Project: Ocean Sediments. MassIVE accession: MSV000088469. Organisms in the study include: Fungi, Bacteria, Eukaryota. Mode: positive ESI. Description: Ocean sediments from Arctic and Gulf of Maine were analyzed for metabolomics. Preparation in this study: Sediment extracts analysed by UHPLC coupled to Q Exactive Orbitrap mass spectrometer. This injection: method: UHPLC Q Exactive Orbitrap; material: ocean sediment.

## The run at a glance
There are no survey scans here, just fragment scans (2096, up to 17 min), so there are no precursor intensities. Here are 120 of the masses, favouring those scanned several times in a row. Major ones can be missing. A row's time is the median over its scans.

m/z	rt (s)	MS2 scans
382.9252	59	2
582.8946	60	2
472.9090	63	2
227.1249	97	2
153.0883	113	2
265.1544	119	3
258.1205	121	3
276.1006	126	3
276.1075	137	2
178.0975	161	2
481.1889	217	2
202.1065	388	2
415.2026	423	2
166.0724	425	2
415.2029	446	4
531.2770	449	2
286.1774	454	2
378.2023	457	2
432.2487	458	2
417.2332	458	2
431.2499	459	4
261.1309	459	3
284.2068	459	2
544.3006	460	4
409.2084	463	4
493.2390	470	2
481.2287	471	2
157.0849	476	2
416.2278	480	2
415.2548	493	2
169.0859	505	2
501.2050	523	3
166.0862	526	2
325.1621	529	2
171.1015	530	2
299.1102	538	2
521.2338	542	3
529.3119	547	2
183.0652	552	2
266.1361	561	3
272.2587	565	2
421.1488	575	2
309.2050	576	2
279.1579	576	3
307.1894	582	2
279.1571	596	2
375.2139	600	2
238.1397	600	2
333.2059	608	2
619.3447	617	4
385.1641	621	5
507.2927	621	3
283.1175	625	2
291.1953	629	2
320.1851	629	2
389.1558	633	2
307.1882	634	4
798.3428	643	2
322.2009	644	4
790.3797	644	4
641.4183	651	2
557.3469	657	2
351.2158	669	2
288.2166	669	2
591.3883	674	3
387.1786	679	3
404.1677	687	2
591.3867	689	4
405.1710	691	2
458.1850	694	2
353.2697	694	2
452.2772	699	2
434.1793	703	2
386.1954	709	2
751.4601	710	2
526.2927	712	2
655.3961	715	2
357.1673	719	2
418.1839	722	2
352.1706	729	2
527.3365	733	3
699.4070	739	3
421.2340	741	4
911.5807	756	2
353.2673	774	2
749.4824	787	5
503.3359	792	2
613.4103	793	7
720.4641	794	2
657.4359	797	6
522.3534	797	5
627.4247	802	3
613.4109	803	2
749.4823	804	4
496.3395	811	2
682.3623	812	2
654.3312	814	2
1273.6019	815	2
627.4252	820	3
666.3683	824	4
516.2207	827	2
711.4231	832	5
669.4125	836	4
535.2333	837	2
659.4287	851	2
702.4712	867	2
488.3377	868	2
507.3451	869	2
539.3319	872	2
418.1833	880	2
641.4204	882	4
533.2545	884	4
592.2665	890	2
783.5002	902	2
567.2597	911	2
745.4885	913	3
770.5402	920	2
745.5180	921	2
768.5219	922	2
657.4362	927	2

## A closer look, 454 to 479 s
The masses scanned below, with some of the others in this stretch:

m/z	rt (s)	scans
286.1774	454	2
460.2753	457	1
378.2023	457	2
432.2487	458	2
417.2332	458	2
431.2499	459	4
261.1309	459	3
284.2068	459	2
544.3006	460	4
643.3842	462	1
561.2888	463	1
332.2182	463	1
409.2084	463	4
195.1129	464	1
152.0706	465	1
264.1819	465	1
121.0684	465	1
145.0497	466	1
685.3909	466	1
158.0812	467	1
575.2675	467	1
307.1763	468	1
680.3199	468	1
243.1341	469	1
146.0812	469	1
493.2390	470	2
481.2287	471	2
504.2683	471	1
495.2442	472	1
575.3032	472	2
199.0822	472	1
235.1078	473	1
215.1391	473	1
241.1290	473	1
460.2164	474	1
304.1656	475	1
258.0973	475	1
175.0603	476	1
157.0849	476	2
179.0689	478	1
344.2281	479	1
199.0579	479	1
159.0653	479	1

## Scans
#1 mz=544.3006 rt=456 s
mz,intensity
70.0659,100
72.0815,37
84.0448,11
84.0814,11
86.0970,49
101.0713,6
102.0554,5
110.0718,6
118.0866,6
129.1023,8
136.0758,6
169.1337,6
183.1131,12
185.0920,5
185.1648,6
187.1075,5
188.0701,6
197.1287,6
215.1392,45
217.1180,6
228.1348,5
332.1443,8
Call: Small ions: 169.1337 C9H17N2O+, 136.0758 C8H10NO+, 129.1023 C6H13N2O+, 118.0866 C5H12NO2+, 110.0718 C5H8N3+, 102.0554 C4H8NO2+, 101.0713 C4H9N2O+, 86.0970 C5H12N+, 84.0814 C5H10N+, 84.0448 C4H6NO+. Commonly read as 86.0970 (leucine or isoleucine immonium), though other structures fit. No confident formula. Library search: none.

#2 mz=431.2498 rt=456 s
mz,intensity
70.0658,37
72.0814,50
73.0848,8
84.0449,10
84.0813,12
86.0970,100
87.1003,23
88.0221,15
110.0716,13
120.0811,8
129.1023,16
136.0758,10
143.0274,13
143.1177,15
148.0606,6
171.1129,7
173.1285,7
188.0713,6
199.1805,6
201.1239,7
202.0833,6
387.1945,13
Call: C19H35N4O7+; most likely C19H34N4O7 as [M+H]+. No structure assigned. (p = 0.88).
Peaks:
m/z 70.0658 C4H8N+
m/z 72.0814 C4H10N+
m/z 84.0449 C4H6NO+
m/z 84.0813 C5H10N+
m/z 86.0970 C5H12N+
m/z 110.0716 C5H8N3+
m/z 120.0811 C8H10N+
m/z 129.1023 C6H13N2O+
m/z 136.0758 C8H10NO+
m/z 143.1177 C7H15N2O+
m/z 148.0606 C5H10NO4+
m/z 171.1129 C8H15N2O2+
m/z 173.1285 C8H17N2O2+
m/z 188.0713 C11H10NO2+
m/z 199.1805 C11H23N2O+
m/z 201.1239 C9H17N2O3+
m/z 202.0833 C7H12N3O4+

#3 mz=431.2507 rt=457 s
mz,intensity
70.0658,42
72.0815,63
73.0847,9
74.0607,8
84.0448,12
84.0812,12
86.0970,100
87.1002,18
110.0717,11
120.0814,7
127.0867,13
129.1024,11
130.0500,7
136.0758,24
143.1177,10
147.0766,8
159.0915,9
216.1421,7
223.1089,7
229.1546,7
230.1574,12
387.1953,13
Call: C19H35N4O7+; most likely C19H34N4O7 as [M+H]+. No structure assigned. (p = 0.87).
Peaks:
m/z 70.0658 C4H8N+
m/z 72.0815 C4H10N+
m/z 74.0607 C3H8NO+
m/z 84.0448 C4H6NO+
m/z 84.0812 C5H10N+
m/z 86.0970 C5H12N+
m/z 110.0717 C5H8N3+
m/z 120.0814 C8H10N+
m/z 127.0867 C6H11N2O+
m/z 129.1024 C6H13N2O+
m/z 130.0500 C5H8NO3+
m/z 136.0758 C8H10NO+
m/z 143.1177 C7H15N2O+
m/z 147.0766 C5H11N2O3+
m/z 159.0915 C10H11N2+
m/z 223.1089 C11H15N2O3+
m/z 229.1546 C11H21N2O3+

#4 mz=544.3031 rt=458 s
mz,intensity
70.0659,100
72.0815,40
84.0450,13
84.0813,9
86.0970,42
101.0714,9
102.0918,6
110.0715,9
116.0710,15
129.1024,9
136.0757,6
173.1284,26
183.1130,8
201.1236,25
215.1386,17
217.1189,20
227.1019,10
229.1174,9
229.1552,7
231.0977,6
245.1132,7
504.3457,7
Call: Small ions: 173.1284 C8H17N2O2+, 136.0757 C8H10NO+, 129.1024 C6H13N2O+, 116.0710 C5H10NO2+, 110.0715 C5H8N3+, 102.0918 C5H12NO+, 101.0714 C4H9N2O+, 86.0970 C5H12N+, 84.0813 C5H10N+, 84.0450 C4H6NO+. Commonly read as 86.0970 (leucine or isoleucine immonium), though other structures fit. No confident formula. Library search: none.

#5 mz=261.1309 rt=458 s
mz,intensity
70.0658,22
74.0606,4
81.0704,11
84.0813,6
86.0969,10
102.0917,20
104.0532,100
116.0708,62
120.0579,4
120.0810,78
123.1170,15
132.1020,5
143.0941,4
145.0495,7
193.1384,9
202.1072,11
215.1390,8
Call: Small ions: 132.1020 C6H14NO2+, 123.1170 C9H15+, 120.0810 C8H10N+, 116.0708 C5H10NO2+, 102.0917 C5H12NO+, 86.0969 C5H12N+, 84.0813 C5H10N+, 81.0704 C6H9+, 70.0658 C4H8N+. Commonly read as 120.0810 (phenylalanine immonium), 70.0658 (proline immonium), though other structures fit. No confident formula. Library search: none.

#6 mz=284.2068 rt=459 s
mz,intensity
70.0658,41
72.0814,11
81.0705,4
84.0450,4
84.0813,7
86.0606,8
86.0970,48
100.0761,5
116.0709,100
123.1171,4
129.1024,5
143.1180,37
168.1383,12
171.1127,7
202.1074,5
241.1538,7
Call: The ion is C12H30NO6+. This scan alone may not settle the call. (p = 0.96).
Peaks:
m/z 81.0705 C6H9+
m/z 123.1171 C9H15+
m/z 168.1383 C10H18NO+

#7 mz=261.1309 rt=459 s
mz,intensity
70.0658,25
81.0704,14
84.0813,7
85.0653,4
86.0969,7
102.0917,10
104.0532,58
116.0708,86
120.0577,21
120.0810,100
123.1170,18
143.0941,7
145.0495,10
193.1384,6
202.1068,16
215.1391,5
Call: Small ions: 123.1170 C9H15+, 120.0810 C8H10N+, 116.0708 C5H10NO2+, 102.0917 C5H12NO+, 86.0969 C5H12N+, 84.0813 C5H10N+, 81.0704 C6H9+, 70.0658 C4H8N+. Commonly read as 120.0810 (phenylalanine immonium), 70.0658 (proline immonium), though other structures fit. No confident formula. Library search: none.

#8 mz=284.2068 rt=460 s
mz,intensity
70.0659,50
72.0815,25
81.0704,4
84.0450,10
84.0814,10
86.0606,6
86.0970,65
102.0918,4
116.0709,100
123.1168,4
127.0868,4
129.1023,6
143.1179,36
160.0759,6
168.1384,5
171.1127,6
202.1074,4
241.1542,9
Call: The ion is C12H30NO6+. (p = 0.96). Likely class: Organooxygen compounds. This scan alone may not settle the call.
Peaks:
m/z 81.0704 C6H9+
m/z 123.1168 C9H15+
m/z 168.1384 C10H18NO+

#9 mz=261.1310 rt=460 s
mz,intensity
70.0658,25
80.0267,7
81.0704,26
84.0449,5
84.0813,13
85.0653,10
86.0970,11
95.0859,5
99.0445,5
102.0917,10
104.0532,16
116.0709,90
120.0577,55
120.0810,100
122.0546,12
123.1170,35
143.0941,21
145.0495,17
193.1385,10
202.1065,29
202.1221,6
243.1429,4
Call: Small ions: 123.1170 C9H15+, 120.0810 C8H10N+, 116.0709 C5H10NO2+, 102.0917 C5H12NO+, 86.0970 C5H12N+, 85.0653 C5H9O+, 84.0813 C5H10N+, 81.0704 C6H9+, 70.0658 C4H8N+. Commonly read as 120.0810 (phenylalanine immonium), 70.0658 (proline immonium), though other structures fit. No confident formula. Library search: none.

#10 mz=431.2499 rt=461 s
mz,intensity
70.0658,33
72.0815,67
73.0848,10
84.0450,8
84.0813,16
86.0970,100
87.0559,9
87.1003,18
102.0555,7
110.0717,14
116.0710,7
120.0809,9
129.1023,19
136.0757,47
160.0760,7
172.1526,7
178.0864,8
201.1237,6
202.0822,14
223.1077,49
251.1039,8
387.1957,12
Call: C19H35N4O7+; most likely C19H34N4O7 as [M+H]+. No structure assigned. (p = 0.95).
Peaks:
m/z 70.0658 C4H8N+
m/z 72.0815 C4H10N+
m/z 84.0450 C4H6NO+
m/z 84.0813 C5H10N+
m/z 86.0970 C5H12N+
m/z 87.0559 C3H7N2O+
m/z 102.0555 C4H8NO2+
m/z 110.0717 C5H8N3+
m/z 116.0710 C5H10NO2+
m/z 120.0809 C8H10N+
m/z 129.1023 C6H13N2O+
m/z 136.0757 C8H10NO+
m/z 160.0760 C10H10NO+
m/z 178.0864 C10H12NO2+
m/z 201.1237 C9H17N2O3+
m/z 202.0822 C7H12N3O4+
m/z 223.1077 C11H15N2O3+

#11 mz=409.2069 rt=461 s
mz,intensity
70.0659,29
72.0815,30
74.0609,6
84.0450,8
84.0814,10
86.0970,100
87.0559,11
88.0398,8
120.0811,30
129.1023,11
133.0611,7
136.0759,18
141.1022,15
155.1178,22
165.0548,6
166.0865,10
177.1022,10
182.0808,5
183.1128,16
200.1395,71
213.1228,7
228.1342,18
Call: [M+H]+ of C19H28N4O6; a weak lead is Asn-Ile-Tyr, CCC(C)C(NC(=O)C(N)CC(N)=O)C(=O)NC(Cc1ccc(O)cc1)C(=O)O or something close to it. (p = 0.52).
Peaks:
m/z 70.0659 C4H8N+
m/z 72.0815 C4H10N+
m/z 74.0609 C3H8NO+
m/z 84.0450 C4H6NO+
m/z 84.0814 C5H10N+
m/z 86.0970 C5H12N+
m/z 87.0559 C3H7N2O+
m/z 88.0398 C3H6NO2+
m/z 120.0811 C8H10N+
m/z 129.1023 C6H13N2O+
m/z 133.0611 C4H9N2O3+
m/z 136.0759 C8H10NO+
m/z 141.1022 C7H13N2O+
m/z 155.1178 C8H15N2O+
m/z 165.0548 C9H9O3+
m/z 166.0865 C9H12NO2+
m/z 177.1022 C10H13N2O+
m/z 182.0808 C9H12NO3+
m/z 183.1128 C9H15N2O2+
m/z 200.1395 C9H18N3O2+
m/z 228.1342 C10H18N3O3+ (loss of C9H11NO3)
Possible structures for C19H28N4O6 [M+H]+ (probability):
Asn-Ile-Tyr, CCC(C)C(NC(=O)C(N)CC(N)=O)C(=O)NC(Cc1ccc(O)cc1)C(=O)O 18%
Asn-Leu-Tyr, CC(C)CC(NC(=O)C(N)CC(N)=O)C(=O)NC(Cc1ccc(O)cc1)C(=O)O 4%
Ile-Asn-Tyr, CCC(C)C(N)C(=O)NC(CC(N)=O)C(=O)NC(Cc1ccc(O)cc1)C(=O)O 4%
other 74%

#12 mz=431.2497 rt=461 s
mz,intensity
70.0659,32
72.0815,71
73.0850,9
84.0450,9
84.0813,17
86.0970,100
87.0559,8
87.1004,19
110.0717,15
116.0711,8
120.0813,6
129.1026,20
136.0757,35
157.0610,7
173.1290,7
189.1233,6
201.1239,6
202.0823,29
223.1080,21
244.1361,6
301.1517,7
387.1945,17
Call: [M+H]+ of C19H34N4O7; a weak lead is CCC(C)C(N)C(=O)NC(C)C(=O)NC(C(=O)NC(CCC(=O)O)C(=O)O)C(C)C or something close to it. (p = 0.51).
Peaks:
m/z 70.0659 C4H8N+
m/z 72.0815 C4H10N+
m/z 84.0450 C4H6NO+
m/z 84.0813 C5H10N+
m/z 86.0970 C5H12N+
m/z 87.0559 C3H7N2O+
m/z 110.0717 C5H8N3+
m/z 116.0711 C5H10NO2+
m/z 120.0813 C8H10N+
m/z 129.1026 C6H13N2O+
m/z 136.0757 C8H10NO+
m/z 157.0610 C6H9N2O3+
m/z 173.1290 C8H17N2O2+
m/z 189.1233 C8H17N2O3+
m/z 201.1239 C9H17N2O3+
m/z 202.0823 C7H12N3O4+
m/z 223.1080 C11H15N2O3+
m/z 301.1517 C12H21N4O5+ (loss of C7H14O2)

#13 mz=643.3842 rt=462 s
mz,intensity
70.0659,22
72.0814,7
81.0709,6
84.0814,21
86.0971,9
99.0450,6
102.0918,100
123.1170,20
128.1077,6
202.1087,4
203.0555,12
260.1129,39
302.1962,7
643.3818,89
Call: Small ions: 128.1077 C7H14NO+, 123.1170 C9H15+, 102.0918 C5H12NO+, 84.0814 C5H10N+, 72.0814 C4H10N+. Commonly read as 84.0814 (lysine or pipecolate immonium), though other structures fit. No confident formula. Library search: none.

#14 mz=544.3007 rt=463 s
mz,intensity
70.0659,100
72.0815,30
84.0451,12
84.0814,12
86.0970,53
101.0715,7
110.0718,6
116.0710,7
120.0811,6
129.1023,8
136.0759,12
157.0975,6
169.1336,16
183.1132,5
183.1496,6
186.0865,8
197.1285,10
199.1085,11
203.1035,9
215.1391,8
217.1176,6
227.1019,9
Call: Small ions: 169.1336 C9H17N2O+, 157.0975 C7H13N2O2+, 136.0759 C8H10NO+, 129.1023 C6H13N2O+, 120.0811 C8H10N+, 116.0710 C5H10NO2+, 110.0718 C5H8N3+, 101.0715 C4H9N2O+, 86.0970 C5H12N+, 84.0814 C5H10N+. Commonly read as 86.0970 (leucine or isoleucine immonium), though other structures fit. No confident formula. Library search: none.

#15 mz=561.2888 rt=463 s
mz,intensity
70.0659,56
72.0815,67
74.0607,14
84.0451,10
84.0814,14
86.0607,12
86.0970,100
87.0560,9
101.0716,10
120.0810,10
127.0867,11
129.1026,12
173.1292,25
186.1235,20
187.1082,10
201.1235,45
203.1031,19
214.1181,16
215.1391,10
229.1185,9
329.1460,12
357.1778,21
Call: Small ions: 173.1292 C8H17N2O2+, 129.1026 C6H13N2O+, 127.0867 C6H11N2O+, 120.0810 C8H10N+, 101.0716 C4H9N2O+, 87.0560 C3H7N2O+, 86.0970 C5H12N+, 86.0607 C4H8NO+, 84.0814 C5H10N+, 84.0451 C4H6NO+, 74.0607 C3H8NO+. Commonly read as 86.0970 (leucine or isoleucine immonium), though other structures fit. No confident formula. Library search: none.

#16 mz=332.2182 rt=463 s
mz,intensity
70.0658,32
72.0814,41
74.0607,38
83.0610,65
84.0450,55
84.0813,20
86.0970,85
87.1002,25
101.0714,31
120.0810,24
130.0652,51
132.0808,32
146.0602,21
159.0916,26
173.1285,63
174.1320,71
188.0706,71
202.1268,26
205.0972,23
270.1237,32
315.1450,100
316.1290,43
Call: C15H30N3O5+; most likely C15H29N3O5 as [M+H]+. No structure assigned. (p = 0.88).
Peaks:
m/z 70.0658 C4H8N+
m/z 72.0814 C4H10N+
m/z 74.0607 C3H8NO+
m/z 83.0610 C4H7N2+
m/z 84.0450 C4H6NO+
m/z 84.0813 C5H10N+
m/z 86.0970 C5H12N+
m/z 101.0714 C4H9N2O+
m/z 120.0810 C8H10N+
m/z 130.0652 C9H8N+
m/z 132.0808 C9H10N+
m/z 146.0602 C9H8NO+
m/z 159.0916 C10H11N2+
m/z 173.1285 C8H17N2O2+ (loss of C7H13NO3)

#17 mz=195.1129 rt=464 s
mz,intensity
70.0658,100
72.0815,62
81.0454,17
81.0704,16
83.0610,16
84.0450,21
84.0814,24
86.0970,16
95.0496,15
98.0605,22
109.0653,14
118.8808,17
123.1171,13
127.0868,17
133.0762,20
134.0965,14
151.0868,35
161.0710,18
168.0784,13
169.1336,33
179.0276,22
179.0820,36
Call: Ion formula probably C10H15N2O2+. (p = 0.80).
Peaks:
m/z 70.0658 C4H8N+ (loss of C6H7NO2)
m/z 72.0815 C4H10N+ (loss of C6H5NO2)
m/z 81.0454 C4H5N2+ (loss of C6H10O2)
m/z 81.0704 C6H9+ (loss of C4H6N2O2)
m/z 83.0610 C4H7N2+ (loss of C6H8O2)
m/z 84.0450 C4H6NO+ (loss of C6H9NO)
m/z 84.0814 C5H10N+ (loss of C5H5NO2)
m/z 86.0970 C5H12N+ (loss of C5H3NO2)
m/z 95.0496 C6H7O+ (loss of C4H8N2O)
m/z 98.0605 C5H8NO+ (loss of C5H7NO)
m/z 109.0653 C7H9O+ (loss of C3H6N2O)
m/z 123.1171 C9H15+ (loss of CN2O2)
m/z 127.0868 C6H11N2O+ (loss of C4H4O)
m/z 133.0762 C8H9N2+ (loss of C2H6O2)
m/z 134.0965 C9H12N+ (loss of CH3NO2)
m/z 151.0868 C8H11N2O+ (loss of C2H4O)
m/z 161.0710 C9H9N2O+
m/z 179.0820 C9H11N2O2+ (loss of CH4)

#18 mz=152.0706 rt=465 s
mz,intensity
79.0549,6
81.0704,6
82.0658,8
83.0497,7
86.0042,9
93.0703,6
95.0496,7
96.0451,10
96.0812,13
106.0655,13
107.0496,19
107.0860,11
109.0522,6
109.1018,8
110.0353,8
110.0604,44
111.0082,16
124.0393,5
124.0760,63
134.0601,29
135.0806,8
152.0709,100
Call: The ion is C8H10NO2+. (p = 0.99).
Peaks:
m/z 79.0549 C6H7+ (loss of C2H3NO2)
m/z 81.0704 C6H9+ (loss of C2HNO2)
m/z 82.0658 C5H8N+ (loss of C3H2O2)
m/z 83.0497 C5H7O+ (loss of C3H3NO)
m/z 93.0703 C7H9+ (loss of CHNO2)
m/z 95.0496 C6H7O+ (loss of C2H3NO)
m/z 96.0451 C5H6NO+ (loss of C3H4O)
m/z 96.0812 C6H10N+ (loss of C2O2)
m/z 106.0655 C7H8N+ (loss of CH2O2)
m/z 107.0496 C7H7O+ (loss of CH3NO)
m/z 110.0604 C6H8NO+ (loss of C2H2O)
m/z 124.0393 C6H6NO2+ (loss of C2H4)
m/z 124.0760 C7H10NO+ (loss of CO)
m/z 134.0601 C8H8NO+ (loss of H2O)
m/z 152.0709 C8H10NO2+ precursor

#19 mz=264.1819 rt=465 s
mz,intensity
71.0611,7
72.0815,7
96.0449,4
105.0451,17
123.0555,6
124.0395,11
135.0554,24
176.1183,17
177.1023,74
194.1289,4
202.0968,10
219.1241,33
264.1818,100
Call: Precursor loses C2H7N to 219.1241. Tentative formulas, best first: C13H22N5O+, score 0.89. Top candidate: [M+H]+ of C13H21N5O. If C13H22N5O+: fragment formulas: 219.1241 C11H15N4O+, 194.1289 C10H16N3O+, 177.1023 C10H13N2O+, 176.1183 C10H14N3+, 135.0554 C7H7N2O+, 123.0555 C6H7N2O+, 105.0451 C6H5N2+, 96.0449 C5H6NO+, 72.0815 C4H10N+, 71.0611 C3H7N2+. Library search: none.

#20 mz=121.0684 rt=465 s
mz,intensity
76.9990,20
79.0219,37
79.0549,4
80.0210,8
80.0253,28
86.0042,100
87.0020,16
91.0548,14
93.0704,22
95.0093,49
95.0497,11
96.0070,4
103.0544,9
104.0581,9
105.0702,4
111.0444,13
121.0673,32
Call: Precursor loses C3H6 to 79.0219. No confident formula. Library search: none.

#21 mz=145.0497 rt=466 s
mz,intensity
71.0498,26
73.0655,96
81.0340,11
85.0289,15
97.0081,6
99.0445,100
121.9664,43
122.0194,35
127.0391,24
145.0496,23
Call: The ion is C6H9O4+. (p = 1.00).
Peaks:
m/z 71.0498 C4H7O+ (loss of C2H2O3)
m/z 73.0655 C4H9O+ (loss of C2O3)
m/z 81.0340 C5H5O+ (loss of CH2O2 + H2O)
m/z 85.0289 C4H5O2+ (loss of C2H4O2)
m/z 99.0445 C5H7O2+ (loss of CH2O2)
m/z 127.0391 C6H7O3+ (loss of H2O)
m/z 145.0496 C6H9O4+ precursor

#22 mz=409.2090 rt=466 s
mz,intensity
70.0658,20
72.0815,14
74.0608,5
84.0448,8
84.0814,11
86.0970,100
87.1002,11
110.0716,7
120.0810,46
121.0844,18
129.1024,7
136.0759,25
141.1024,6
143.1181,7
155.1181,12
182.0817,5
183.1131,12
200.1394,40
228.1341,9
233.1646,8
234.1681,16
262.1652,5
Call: [M+H]+ of C19H28N4O6; a weak lead is Leu-Tyr-Asn, CC(C)CC(N)C(=O)NC(Cc1ccc(O)cc1)C(=O)NC(CC(N)=O)C(=O)O or something close to it. (p = 0.51).
Peaks:
m/z 70.0658 C4H8N+
m/z 72.0815 C4H10N+
m/z 74.0608 C3H8NO+
m/z 84.0448 C4H6NO+
m/z 84.0814 C5H10N+
m/z 86.0970 C5H12N+
m/z 110.0716 C5H8N3+
m/z 120.0810 C8H10N+
m/z 129.1024 C6H13N2O+
m/z 136.0759 C8H10NO+
m/z 141.1024 C7H13N2O+
m/z 143.1181 C7H15N2O+
m/z 155.1181 C8H15N2O+
m/z 182.0817 C9H12NO3+
m/z 183.1131 C9H15N2O2+
m/z 200.1394 C9H18N3O2+
m/z 228.1341 C10H18N3O3+ (loss of C9H11NO3)
m/z 233.1646 C14H21N2O+ (loss of C5H8N2O5)
m/z 262.1652 C12H24NO5+ (loss of C7H5N3O)

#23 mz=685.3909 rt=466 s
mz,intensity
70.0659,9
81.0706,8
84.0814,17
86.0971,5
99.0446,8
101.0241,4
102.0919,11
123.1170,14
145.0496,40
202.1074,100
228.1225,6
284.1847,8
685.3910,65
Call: Ion formula probably C34H57N2O12+. (p = 0.67).
Peaks:
m/z 70.0659 C4H8N+
m/z 81.0706 C6H9+
m/z 84.0814 C5H10N+
m/z 86.0971 C5H12N+
m/z 99.0446 C5H7O2+
m/z 101.0241 C4H5O3+
m/z 102.0919 C5H12NO+
m/z 123.1170 C9H15+
m/z 145.0496 C6H9O4+
m/z 202.1074 C9H16NO4+
m/z 685.3910 C34H57N2O12+ precursor
Possible structures for C34H56N2O12 [M+H]+ (probability):
CC1(C)CC(OC(=O)CCC(=O)OC2CC(C)(C)N(CCOC(=O)CCC(=O)O)C(C)(C)C2)CC(C)(C)N1CCOC(=O)CCC(=O)O (in silico) 19%
other 81%

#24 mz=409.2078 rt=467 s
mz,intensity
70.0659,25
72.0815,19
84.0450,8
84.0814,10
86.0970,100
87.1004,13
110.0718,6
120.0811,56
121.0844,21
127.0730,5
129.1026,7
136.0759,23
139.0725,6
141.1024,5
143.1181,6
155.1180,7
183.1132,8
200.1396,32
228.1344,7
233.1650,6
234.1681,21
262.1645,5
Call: [M+H]+ of C19H28N4O6; a weak lead is Leu-Tyr-Asn, CC(C)CC(N)C(=O)NC(Cc1ccc(O)cc1)C(=O)NC(CC(N)=O)C(=O)O or something close to it. (p = 0.51).
Peaks:
m/z 70.0659 C4H8N+
m/z 72.0815 C4H10N+
m/z 84.0450 C4H6NO+
m/z 84.0814 C5H10N+
m/z 86.0970 C5H12N+
m/z 110.0718 C5H8N3+
m/z 120.0811 C8H10N+
m/z 129.1026 C6H13N2O+
m/z 136.0759 C8H10NO+
m/z 139.0725 C3H11N2O4+
m/z 141.1024 C7H13N2O+
m/z 143.1181 C7H15N2O+
m/z 155.1180 C8H15N2O+
m/z 183.1132 C9H15N2O2+
m/z 200.1396 C9H18N3O2+
m/z 228.1344 C10H18N3O3+ (loss of C9H11NO3)
m/z 233.1650 C14H21N2O+ (loss of C5H8N2O5)

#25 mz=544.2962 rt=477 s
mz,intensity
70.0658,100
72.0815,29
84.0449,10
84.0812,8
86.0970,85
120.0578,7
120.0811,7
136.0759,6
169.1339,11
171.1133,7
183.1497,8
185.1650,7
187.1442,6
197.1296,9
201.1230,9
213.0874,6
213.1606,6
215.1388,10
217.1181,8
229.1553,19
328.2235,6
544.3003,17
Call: C24H42N5O9+; most likely C24H41N5O9 as [M+H]+. No structure assigned. (p = 0.70).
Peaks:
m/z 70.0658 C4H8N+
m/z 72.0815 C4H10N+
m/z 84.0449 C4H6NO+
m/z 84.0812 C5H10N+
m/z 86.0970 C5H12N+
m/z 120.0811 C8H10N+
m/z 136.0759 C8H10NO+
m/z 169.1339 C9H17N2O+
m/z 171.1133 C8H15N2O2+
m/z 183.1497 C10H19N2O+
m/z 185.1650 C10H21N2O+
m/z 187.1442 C9H19N2O2+
m/z 197.1296 C10H17N2O2+
m/z 201.1230 C9H17N2O3+
m/z 213.0874 C9H13N2O4+
m/z 213.1606 C11H21N2O2+
m/z 215.1388 C10H19N2O3+
m/z 217.1181 C9H17N2O4+
m/z 229.1553 C11H21N2O3+
m/z 328.2235 C16H30N3O4+
m/z 544.3003 C24H42N5O9+ precursor

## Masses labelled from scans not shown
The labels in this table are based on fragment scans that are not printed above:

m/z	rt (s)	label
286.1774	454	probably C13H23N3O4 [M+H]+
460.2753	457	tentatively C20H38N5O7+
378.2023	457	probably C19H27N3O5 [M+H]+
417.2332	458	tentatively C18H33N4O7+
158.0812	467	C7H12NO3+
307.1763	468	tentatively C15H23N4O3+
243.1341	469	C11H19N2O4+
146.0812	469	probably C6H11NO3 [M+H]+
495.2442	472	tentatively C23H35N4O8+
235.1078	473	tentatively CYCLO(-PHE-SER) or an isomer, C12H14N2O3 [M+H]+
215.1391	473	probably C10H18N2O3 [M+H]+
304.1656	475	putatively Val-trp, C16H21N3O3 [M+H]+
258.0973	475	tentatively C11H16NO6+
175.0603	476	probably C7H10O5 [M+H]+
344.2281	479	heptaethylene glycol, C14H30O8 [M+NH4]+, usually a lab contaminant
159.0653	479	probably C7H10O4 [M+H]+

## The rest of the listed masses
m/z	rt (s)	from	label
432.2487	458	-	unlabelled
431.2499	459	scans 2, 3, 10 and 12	tentatively CCC(C)C(N)C(=O)NC(C)C(=O)NC(C(=O)NC(CCC(=O)O)C(=O)O)C(C)C or an isomer, C19H34N4O7 [M+H]+
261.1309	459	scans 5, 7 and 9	unlabelled
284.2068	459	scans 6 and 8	probably C12H30NO6+
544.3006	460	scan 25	probably C24H41N5O9 [M+H]+
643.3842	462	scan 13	unlabelled
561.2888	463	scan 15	unlabelled
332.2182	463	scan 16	probably C15H29N3O5 [M+H]+
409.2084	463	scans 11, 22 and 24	tentatively Asn-Ile-Tyr or an isomer, C19H28N4O6 [M+H]+
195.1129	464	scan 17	tentatively C10H15N2O2+
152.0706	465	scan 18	C8H10NO2+
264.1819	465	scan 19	unlabelled
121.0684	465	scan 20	unlabelled
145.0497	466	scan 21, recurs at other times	C6H9O4+ (perhaps background, or a peak's tail)
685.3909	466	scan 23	tentatively C34H57N2O12+
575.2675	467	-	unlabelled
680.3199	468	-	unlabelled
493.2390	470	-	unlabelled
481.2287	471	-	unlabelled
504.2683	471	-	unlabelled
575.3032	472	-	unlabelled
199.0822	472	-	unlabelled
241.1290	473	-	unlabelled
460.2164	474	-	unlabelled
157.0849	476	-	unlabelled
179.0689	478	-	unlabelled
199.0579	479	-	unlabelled